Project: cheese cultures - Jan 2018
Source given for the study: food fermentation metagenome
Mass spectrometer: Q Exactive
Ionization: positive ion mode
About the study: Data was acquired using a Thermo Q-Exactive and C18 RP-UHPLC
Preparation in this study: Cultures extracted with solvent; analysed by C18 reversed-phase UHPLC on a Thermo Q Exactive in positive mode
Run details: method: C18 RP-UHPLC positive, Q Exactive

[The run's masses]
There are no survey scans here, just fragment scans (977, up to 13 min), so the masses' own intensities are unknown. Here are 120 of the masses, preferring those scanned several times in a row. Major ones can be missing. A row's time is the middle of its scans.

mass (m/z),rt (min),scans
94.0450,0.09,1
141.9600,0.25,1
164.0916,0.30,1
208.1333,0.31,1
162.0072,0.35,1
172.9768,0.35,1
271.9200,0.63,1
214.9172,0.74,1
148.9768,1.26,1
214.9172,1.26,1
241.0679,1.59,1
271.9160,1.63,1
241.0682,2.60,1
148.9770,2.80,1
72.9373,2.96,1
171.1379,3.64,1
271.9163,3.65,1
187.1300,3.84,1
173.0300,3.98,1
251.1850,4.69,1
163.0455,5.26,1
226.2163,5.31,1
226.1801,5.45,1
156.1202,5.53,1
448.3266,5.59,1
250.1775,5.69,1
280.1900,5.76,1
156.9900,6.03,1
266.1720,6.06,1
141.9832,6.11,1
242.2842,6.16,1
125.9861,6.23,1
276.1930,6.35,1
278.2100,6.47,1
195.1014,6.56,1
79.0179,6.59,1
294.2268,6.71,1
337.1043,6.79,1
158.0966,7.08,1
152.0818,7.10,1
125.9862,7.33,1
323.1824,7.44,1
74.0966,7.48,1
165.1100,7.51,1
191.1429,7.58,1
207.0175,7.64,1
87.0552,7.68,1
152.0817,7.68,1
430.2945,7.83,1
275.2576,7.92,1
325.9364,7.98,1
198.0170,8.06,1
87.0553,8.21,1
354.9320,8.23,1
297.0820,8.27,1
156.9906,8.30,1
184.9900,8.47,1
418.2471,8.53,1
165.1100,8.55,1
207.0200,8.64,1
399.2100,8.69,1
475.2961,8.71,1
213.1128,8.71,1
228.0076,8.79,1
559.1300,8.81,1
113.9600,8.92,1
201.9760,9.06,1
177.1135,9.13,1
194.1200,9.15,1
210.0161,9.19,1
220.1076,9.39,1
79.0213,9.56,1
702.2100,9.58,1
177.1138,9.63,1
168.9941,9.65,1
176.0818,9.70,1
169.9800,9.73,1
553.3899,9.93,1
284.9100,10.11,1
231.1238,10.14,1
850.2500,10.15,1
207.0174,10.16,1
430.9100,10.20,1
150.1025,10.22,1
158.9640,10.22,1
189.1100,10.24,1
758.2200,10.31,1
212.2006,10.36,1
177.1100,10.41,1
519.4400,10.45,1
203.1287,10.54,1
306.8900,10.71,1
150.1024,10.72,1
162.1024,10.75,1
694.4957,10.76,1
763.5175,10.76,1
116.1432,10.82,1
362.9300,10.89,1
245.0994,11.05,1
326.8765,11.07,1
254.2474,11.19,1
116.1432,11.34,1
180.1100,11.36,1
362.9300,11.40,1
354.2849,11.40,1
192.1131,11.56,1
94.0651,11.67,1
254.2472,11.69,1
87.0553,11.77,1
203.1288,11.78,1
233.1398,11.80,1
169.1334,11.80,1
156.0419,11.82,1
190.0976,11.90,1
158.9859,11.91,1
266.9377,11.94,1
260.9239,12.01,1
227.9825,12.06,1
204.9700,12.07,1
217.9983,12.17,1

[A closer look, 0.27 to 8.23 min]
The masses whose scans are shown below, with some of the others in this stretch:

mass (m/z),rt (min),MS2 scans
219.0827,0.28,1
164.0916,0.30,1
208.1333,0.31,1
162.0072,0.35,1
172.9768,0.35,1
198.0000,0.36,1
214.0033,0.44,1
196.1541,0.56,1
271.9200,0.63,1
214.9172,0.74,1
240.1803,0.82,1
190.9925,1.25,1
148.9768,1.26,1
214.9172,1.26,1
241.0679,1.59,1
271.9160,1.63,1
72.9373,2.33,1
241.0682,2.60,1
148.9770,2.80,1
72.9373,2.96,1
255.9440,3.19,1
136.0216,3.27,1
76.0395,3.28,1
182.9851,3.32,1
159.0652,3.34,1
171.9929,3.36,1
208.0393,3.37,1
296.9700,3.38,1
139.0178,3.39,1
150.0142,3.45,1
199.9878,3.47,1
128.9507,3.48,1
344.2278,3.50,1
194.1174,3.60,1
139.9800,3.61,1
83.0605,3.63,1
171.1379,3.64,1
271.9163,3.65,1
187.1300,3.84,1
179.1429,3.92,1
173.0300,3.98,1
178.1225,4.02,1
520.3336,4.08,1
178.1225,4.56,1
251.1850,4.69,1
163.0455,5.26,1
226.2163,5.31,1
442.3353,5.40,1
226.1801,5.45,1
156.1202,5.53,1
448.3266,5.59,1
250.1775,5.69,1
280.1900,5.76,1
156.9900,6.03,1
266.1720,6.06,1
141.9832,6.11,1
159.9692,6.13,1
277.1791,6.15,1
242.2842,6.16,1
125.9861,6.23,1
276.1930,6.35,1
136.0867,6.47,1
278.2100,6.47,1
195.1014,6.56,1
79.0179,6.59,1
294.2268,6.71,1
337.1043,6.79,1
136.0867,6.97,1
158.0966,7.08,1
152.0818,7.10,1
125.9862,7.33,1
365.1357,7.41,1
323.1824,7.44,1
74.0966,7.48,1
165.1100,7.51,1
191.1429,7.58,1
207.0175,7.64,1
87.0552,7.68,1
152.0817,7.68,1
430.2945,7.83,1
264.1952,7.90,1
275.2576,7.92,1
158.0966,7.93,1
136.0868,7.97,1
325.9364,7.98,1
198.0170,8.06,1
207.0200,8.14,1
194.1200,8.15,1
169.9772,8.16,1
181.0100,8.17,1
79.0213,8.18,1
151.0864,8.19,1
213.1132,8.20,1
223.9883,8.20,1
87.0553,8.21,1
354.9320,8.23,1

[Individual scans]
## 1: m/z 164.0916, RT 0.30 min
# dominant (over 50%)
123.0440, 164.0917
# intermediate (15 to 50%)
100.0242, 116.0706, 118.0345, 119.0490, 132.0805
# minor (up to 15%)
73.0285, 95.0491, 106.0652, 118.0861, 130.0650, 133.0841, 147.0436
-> Tentative composition C6H14NO4+.

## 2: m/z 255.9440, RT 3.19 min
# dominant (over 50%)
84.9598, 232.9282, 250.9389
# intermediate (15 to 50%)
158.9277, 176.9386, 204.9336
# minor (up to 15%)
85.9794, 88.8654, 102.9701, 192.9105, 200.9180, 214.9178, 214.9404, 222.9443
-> Likely inorganic or metal-containing ion. Confidence 0.80.

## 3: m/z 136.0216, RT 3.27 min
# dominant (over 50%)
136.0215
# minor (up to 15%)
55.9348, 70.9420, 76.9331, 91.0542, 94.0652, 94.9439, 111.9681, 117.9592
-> Likely inorganic or metal-containing ion. Confidence 0.80.

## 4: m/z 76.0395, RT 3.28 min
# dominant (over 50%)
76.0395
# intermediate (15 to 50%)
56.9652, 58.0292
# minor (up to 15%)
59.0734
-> Ion C2H6NO2+, likely [M+H]+ of C2H5NO2; structure open. Confidence 0.75.
Candidates for C2H5NO2 [M+H]+, with the chance of each: Glycine, NCC(=O)O, p=16%; 2-hydroxyacetamide, NC(=O)CO, p=6%; Acetohydroxamic acid, CC(=O)NO, p=4%; 2-aminooxiran-2-ol, NC1(O)CO1, p=3%; not listed, p=71%
Peak assignments: 58.0292 C2H4NO+ (loss of H2O); 76.0395 C2H6NO2+ (precursor)

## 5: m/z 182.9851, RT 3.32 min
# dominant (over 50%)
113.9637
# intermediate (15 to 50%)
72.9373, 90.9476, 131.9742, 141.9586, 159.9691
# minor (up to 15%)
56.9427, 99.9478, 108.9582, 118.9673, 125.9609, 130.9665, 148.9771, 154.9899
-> Likely inorganic or metal-containing ion. Confidence 0.80.

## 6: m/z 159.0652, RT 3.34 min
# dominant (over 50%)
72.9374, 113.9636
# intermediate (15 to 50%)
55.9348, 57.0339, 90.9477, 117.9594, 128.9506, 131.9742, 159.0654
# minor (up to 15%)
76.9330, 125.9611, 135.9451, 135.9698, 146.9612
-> Tentative composition C7H11O4+. This spectrum alone may not be enough to confirm it. Some main peaks are unassigned, so the spectrum may be mixed.

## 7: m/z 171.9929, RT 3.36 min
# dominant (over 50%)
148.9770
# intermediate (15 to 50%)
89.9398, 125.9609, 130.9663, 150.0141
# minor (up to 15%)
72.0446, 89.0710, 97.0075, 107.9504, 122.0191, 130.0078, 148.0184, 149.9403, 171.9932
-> Likely inorganic or metal-containing ion. Confidence 0.80.

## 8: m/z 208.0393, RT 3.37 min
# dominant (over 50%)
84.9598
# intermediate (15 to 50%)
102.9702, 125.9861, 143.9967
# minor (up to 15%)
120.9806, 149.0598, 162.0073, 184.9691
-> Likely calcium adduct ion: CaC7H10N3O2+. Confidence 0.80.

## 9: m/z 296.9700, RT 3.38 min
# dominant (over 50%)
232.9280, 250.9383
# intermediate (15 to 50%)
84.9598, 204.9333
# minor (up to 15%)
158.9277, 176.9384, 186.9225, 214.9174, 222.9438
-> Likely inorganic or metal-containing ion. Confidence 0.80.

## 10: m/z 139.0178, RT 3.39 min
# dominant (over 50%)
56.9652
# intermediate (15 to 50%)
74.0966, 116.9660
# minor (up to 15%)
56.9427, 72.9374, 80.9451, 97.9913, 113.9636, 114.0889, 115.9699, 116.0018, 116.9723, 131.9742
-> Likely inorganic or metal-containing ion. Confidence 0.80.

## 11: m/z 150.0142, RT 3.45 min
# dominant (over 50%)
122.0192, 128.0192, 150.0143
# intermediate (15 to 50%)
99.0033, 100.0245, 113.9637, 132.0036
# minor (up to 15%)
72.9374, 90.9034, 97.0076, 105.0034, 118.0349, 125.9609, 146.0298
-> Precursor loses H2O to 132.0036, CO to 122.0192. No confident formula. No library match.

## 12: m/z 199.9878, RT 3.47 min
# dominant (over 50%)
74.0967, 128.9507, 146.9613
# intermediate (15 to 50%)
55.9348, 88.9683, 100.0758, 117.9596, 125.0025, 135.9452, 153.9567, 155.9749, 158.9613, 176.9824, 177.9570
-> Likely inorganic or metal-containing ion. Confidence 0.80.

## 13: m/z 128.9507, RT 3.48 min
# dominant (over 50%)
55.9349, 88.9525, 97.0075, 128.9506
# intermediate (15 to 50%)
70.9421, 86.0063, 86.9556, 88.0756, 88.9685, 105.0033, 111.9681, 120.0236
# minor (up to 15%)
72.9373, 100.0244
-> Likely inorganic or metal-containing ion. Confidence 0.80.

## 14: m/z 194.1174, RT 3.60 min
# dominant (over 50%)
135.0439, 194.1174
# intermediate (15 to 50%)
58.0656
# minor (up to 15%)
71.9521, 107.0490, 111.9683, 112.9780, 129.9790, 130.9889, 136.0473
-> Ion C11H16NO2+, likely [M]+ of C11H16NO2; structure open. This scan alone may not settle the call. Confidence 0.76.
Candidates for C11H16NO2 [M]+, with the chance of each: (4-carboxyphenyl)methyl-trimethylazanium, C[N+](C)(C)Cc1ccc(C(=O)O)cc1, p=43%; (3-carboxyphenyl)methyl-trimethylazanium, C[N+](C)(C)Cc1cccc(C(=O)O)c1, p=3%; not listed, p=54%
Peak assignments: 58.0656 C3H8N+; 135.0439 C8H7O2+ (loss of C3H9N); 194.1174 C11H16NO2+ (precursor)

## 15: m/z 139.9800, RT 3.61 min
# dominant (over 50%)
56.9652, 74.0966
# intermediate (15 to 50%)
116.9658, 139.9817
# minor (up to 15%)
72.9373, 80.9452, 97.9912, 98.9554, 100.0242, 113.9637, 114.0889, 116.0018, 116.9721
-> Likely inorganic or metal-containing ion. Confidence 0.80.

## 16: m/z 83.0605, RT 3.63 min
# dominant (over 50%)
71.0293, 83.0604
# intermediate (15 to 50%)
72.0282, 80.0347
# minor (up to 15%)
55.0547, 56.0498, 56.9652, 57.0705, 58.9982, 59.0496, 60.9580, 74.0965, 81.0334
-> Tentative composition C4H7N2+. This scan alone may not settle the call. Some main peaks are unassigned, so the spectrum may be mixed.

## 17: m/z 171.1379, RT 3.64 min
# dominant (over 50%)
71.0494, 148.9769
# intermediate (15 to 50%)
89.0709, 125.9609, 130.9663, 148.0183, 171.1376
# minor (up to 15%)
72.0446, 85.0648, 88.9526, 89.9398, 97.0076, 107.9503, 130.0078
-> The ion is C10H19O2+. Some main peaks are unassigned, so the spectrum may be mixed.

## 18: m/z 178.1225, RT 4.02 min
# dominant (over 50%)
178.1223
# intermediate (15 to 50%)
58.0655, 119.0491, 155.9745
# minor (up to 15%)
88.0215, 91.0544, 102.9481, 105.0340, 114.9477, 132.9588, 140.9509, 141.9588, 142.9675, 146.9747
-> The ion is C11H16NO+. Confidence 1.00.
Candidates for C11H16NO [M]+, with the chance of each: trimethyl(phenacyl)azanium, C[N+](C)(C)CC(=O)c1ccccc1, p=23%; (3-formylphenyl)methyl-trimethylazanium, C[N+](C)(C)Cc1cccc(C=O)c1, p=18%; (2-formylphenyl)methyl-trimethylazanium, C[N+](C)(C)Cc1ccccc1C=O, p=17%; (4-formylphenyl)methyl-trimethylazanium, C[N+](C)(C)Cc1ccc(C=O)cc1, p=4%; not listed, p=38%
Peak assignments: 58.0655 C3H8N+; 91.0544 C7H7+ (loss of C4H9NO); 105.0340 C7H5O+ (loss of C4H11N); 119.0491 C8H7O+ (loss of C3H9N); 178.1223 C11H16NO+ (precursor)

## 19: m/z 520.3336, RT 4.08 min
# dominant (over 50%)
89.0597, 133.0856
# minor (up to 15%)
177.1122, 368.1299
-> Likely undecaethylene glycol, OCCOCCOCCOCCOCCOCCOCCOCCOCCOCCOCCO (C22H46O12, [M+NH4]+). Confidence 0.89.
Candidates for C22H46O12 [M+NH4]+, with the chance of each: undecaethylene glycol, OCCOCCOCCOCCOCCOCCOCCOCCOCCOCCOCCO, p=89%; not listed, p=11%
Peak assignments: 89.0597 C4H9O2+ from *CCOCCO; 133.0856 C6H13O3+ from *CCOCCOCCO; 177.1122 C8H17O4+ from *CCOCCOCCOCCO

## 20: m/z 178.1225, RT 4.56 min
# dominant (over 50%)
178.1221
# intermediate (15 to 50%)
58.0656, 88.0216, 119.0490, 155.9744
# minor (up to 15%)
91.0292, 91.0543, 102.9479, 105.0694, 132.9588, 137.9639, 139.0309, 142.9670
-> The ion is C11H16NO+. Confidence 1.00.
Candidates for C11H16NO [M]+, with the chance of each: trimethyl(phenacyl)azanium, C[N+](C)(C)CC(=O)c1ccccc1, p=23%; (3-formylphenyl)methyl-trimethylazanium, C[N+](C)(C)Cc1cccc(C=O)c1, p=18%; (2-formylphenyl)methyl-trimethylazanium, C[N+](C)(C)Cc1ccccc1C=O, p=17%; (4-formylphenyl)methyl-trimethylazanium, C[N+](C)(C)Cc1ccc(C=O)cc1, p=4%; not listed, p=38%
Peak assignments: 58.0656 C3H8N+; 91.0543 C7H7+ (loss of C4H9NO); 105.0694 C8H9+ (loss of C3H7NO); 119.0490 C8H7O+ (loss of C3H9N); 178.1221 C11H16NO+ (precursor)

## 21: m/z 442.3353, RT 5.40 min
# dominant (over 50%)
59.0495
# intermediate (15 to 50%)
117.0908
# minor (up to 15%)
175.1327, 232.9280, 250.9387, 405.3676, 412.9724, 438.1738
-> Tentatively PPG (7), CC(O)COC(C)COC(C)COC(C)COC(C)COC(C)COC(C)CO (C21H44O8, [M+NH4]+). Confidence 0.69. Likely class: Organooxygen compounds. This scan alone may not settle the call.
Candidates for C21H44O8 [M+NH4]+, with the chance of each: PPG (7), CC(O)COC(C)COC(C)COC(C)COC(C)COC(C)COC(C)CO, p=69%; not listed, p=31%
Peak assignments: 59.0495 C3H7O+; 117.0908 C6H13O2+; 175.1327 C9H19O3+

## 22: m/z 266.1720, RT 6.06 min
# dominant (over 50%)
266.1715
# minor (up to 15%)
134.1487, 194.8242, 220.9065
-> Tentative composition C13H25NNaO3+. Another ion of the same compound would help confirm this.

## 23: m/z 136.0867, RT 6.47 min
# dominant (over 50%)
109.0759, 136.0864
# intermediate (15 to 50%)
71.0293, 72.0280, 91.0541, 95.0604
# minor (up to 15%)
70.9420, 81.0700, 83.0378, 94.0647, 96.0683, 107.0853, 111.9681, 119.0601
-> The ion is C7H10N3+. Confidence 1.00.
Peak assignments: 81.0700 C6H9+ (loss of CHN3); 94.0647 C6H8N+ (loss of CH2N2); 95.0604 C5H7N2+ (loss of C2H3N); 109.0759 C6H9N2+ (loss of HCN); 119.0601 C7H7N2+ (loss of NH3); 136.0864 C7H10N3+ (precursor)

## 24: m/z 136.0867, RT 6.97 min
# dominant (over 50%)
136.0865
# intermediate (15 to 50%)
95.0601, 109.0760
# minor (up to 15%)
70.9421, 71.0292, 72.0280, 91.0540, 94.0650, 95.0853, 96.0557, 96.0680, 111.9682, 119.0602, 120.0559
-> The ion is C7H10N3+. Confidence 1.00.
Peak assignments: 94.0650 C6H8N+ (loss of CH2N2); 95.0601 C5H7N2+ (loss of C2H3N); 96.0557 C4H6N3+ (loss of C3H4); 109.0760 C6H9N2+ (loss of HCN); 119.0602 C7H7N2+ (loss of NH3); 120.0559 C6H6N3+ (loss of CH4); 136.0865 C7H10N3+ (precursor)

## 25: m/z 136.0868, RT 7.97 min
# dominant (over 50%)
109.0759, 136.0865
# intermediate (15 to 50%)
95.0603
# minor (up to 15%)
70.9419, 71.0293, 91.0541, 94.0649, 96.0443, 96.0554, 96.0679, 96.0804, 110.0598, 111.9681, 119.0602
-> The ion is C7H10N3+. Confidence 1.00.
Peak assignments: 94.0649 C6H8N+ (loss of CH2N2); 95.0603 C5H7N2+ (loss of C2H3N); 96.0554 C4H6N3+ (loss of C3H4); 109.0759 C6H9N2+ (loss of HCN); 119.0602 C7H7N2+ (loss of NH3); 136.0865 C7H10N3+ (precursor)

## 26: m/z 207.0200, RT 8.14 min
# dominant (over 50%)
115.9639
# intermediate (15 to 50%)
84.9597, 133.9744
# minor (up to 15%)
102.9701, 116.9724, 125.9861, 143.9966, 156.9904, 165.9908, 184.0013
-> Likely inorganic or metal-containing ion. Confidence 0.80.

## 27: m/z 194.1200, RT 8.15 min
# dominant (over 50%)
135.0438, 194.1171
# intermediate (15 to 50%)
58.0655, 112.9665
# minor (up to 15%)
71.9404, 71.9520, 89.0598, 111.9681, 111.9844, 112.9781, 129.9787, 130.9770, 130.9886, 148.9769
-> Ion C11H16NO2+, likely [M+H]+ of C11H15NO2; structure open.

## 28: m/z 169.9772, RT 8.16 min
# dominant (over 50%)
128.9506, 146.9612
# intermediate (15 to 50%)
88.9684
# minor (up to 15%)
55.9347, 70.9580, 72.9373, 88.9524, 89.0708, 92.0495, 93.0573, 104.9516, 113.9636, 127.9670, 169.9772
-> Likely inorganic or metal-containing ion. Confidence 0.80.

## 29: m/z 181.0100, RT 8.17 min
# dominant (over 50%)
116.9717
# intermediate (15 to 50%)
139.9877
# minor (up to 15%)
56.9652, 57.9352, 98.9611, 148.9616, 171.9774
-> Likely inorganic or metal-containing ion. Confidence 0.80.

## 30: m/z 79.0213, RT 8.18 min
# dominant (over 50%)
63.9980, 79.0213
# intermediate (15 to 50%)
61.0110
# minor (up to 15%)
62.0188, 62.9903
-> Likely Dimethyl sulfoxide, C[S+](C)[O-] (C2H6OS, [M+H]+). This scan alone may not settle the call. Confidence 0.84.
Candidates for C2H6OS [M+H]+, with the chance of each: Dimethyl sulfoxide, C[S+](C)[O-], p=84%; not listed, p=16%
Peak assignments: 61.0110 C2H5S+ (loss of H2O); 62.9903 CH3OS+ (loss of CH4); 79.0213 C2H7OS+ (precursor)

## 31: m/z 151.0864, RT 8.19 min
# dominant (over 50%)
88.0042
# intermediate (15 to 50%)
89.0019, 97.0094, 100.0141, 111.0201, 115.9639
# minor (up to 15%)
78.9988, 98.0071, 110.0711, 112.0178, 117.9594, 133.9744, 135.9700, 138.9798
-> Tentative composition C8H11N2O+. This spectrum alone may not be enough to confirm it. Some main peaks are unassigned, so the spectrum may be mixed.

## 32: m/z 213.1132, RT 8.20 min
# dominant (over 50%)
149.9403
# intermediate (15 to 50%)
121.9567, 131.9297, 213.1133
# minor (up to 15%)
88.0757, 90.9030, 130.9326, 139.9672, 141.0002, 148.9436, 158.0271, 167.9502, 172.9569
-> Likely inorganic or metal-containing ion. Confidence 0.80.

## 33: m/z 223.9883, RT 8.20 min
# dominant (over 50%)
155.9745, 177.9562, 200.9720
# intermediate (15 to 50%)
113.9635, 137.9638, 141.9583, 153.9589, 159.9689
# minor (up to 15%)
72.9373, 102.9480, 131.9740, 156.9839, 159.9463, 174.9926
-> Likely inorganic or metal-containing ion. Confidence 0.80.

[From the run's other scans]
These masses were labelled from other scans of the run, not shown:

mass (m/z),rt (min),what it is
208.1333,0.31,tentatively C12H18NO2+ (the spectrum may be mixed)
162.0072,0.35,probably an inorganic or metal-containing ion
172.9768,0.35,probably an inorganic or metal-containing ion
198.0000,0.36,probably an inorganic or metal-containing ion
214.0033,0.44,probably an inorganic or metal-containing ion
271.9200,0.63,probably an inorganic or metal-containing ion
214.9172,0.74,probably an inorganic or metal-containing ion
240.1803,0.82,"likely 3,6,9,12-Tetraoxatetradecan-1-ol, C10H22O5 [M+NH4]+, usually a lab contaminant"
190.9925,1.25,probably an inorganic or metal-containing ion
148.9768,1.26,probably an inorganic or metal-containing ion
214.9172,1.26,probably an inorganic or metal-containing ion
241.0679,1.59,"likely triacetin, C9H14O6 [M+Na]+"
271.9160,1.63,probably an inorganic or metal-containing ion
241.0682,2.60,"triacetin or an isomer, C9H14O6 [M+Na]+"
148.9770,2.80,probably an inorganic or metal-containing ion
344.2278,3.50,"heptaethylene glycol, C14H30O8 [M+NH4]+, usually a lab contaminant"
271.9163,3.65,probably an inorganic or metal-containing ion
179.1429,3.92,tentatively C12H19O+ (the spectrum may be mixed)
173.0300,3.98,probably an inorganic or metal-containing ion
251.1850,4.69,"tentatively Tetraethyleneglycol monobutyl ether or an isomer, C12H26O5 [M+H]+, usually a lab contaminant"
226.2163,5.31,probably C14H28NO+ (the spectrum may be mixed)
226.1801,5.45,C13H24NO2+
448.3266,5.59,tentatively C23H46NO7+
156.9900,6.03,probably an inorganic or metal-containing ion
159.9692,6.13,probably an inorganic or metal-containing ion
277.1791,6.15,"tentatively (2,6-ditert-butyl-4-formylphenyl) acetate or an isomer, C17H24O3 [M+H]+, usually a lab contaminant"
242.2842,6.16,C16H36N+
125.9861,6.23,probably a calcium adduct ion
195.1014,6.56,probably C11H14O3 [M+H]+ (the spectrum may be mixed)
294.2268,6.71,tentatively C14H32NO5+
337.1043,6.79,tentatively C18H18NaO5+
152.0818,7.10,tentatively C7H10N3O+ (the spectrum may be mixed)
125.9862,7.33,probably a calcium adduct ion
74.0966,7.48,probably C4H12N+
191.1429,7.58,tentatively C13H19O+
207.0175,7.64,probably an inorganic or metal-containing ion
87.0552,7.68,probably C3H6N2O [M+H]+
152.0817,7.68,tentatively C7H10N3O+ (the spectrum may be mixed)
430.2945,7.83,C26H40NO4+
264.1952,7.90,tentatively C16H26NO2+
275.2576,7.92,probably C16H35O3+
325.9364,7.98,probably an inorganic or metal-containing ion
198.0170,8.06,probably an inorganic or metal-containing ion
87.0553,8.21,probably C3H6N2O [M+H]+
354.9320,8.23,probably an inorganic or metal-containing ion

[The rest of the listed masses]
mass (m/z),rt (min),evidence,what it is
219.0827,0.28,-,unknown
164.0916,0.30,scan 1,tentatively C6H14NO4+
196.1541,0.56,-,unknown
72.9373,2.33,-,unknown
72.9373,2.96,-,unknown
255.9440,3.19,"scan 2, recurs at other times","probably an inorganic or metal-containing ion (perhaps background, or a peak's tail)"
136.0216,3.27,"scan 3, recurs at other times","probably an inorganic or metal-containing ion (perhaps background, or a peak's tail)"
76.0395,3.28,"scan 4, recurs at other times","probably C2H5NO2 [M+H]+ (perhaps background, or a peak's tail)"
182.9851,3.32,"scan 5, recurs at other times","probably an inorganic or metal-containing ion (perhaps background, or a peak's tail)"
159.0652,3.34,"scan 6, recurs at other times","tentatively C7H11O4+ (the spectrum may be mixed) (perhaps background, or a peak's tail)"
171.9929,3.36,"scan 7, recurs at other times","probably an inorganic or metal-containing ion (perhaps background, or a peak's tail)"
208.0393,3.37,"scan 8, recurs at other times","probably a calcium adduct ion (perhaps background, or a peak's tail)"
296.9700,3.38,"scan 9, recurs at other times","probably an inorganic or metal-containing ion (perhaps background, or a peak's tail)"
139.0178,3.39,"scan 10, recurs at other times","probably an inorganic or metal-containing ion (perhaps background, or a peak's tail)"
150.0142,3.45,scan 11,unknown
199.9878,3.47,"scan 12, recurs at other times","probably an inorganic or metal-containing ion (perhaps background, or a peak's tail)"
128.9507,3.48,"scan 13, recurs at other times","probably an inorganic or metal-containing ion (perhaps background, or a peak's tail)"
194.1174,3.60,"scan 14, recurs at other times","probably C11H16NO2 [M]+ (perhaps background, or a peak's tail)"
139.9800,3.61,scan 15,probably an inorganic or metal-containing ion
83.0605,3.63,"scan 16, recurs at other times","tentatively C4H7N2+ (the spectrum may be mixed) (perhaps background, or a peak's tail)"
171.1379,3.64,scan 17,probably C10H19O2+ (the spectrum may be mixed)
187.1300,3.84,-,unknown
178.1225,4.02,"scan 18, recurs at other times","C11H16NO+ (perhaps background, or a peak's tail)"
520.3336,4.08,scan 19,"likely undecaethylene glycol, C22H46O12 [M+NH4]+, usually a lab contaminant"
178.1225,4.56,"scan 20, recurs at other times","C11H16NO+ (perhaps background, or a peak's tail)"
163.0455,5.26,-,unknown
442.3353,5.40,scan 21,"tentatively PPG (7), C21H44O8 [M+NH4]+, usually a lab contaminant"
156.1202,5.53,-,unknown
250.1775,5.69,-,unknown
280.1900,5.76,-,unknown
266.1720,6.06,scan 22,tentatively C13H25NNaO3+
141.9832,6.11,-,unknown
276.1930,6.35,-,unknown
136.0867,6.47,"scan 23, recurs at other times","C7H10N3+ (perhaps background, or a peak's tail)"
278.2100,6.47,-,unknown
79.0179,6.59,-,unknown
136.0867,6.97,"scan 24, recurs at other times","C7H10N3+ (perhaps background, or a peak's tail)"
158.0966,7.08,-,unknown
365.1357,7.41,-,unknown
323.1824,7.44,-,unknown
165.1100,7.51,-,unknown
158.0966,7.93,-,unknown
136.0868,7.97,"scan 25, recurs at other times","C7H10N3+ (perhaps background, or a peak's tail)"
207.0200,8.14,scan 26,probably an inorganic or metal-containing ion
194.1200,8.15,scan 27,probably C11H15NO2 [M+H]+
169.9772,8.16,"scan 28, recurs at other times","probably an inorganic or metal-containing ion (perhaps background, or a peak's tail)"
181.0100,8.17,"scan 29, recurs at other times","probably an inorganic or metal-containing ion (perhaps background, or a peak's tail)"
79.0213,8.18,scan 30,"likely Dimethyl sulfoxide, C2H6OS [M+H]+, usually a lab contaminant"
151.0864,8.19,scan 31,tentatively C8H11N2O+ (the spectrum may be mixed)
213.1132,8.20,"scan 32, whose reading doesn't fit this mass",unknown
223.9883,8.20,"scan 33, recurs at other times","probably an inorganic or metal-containing ion (perhaps background, or a peak's tail)"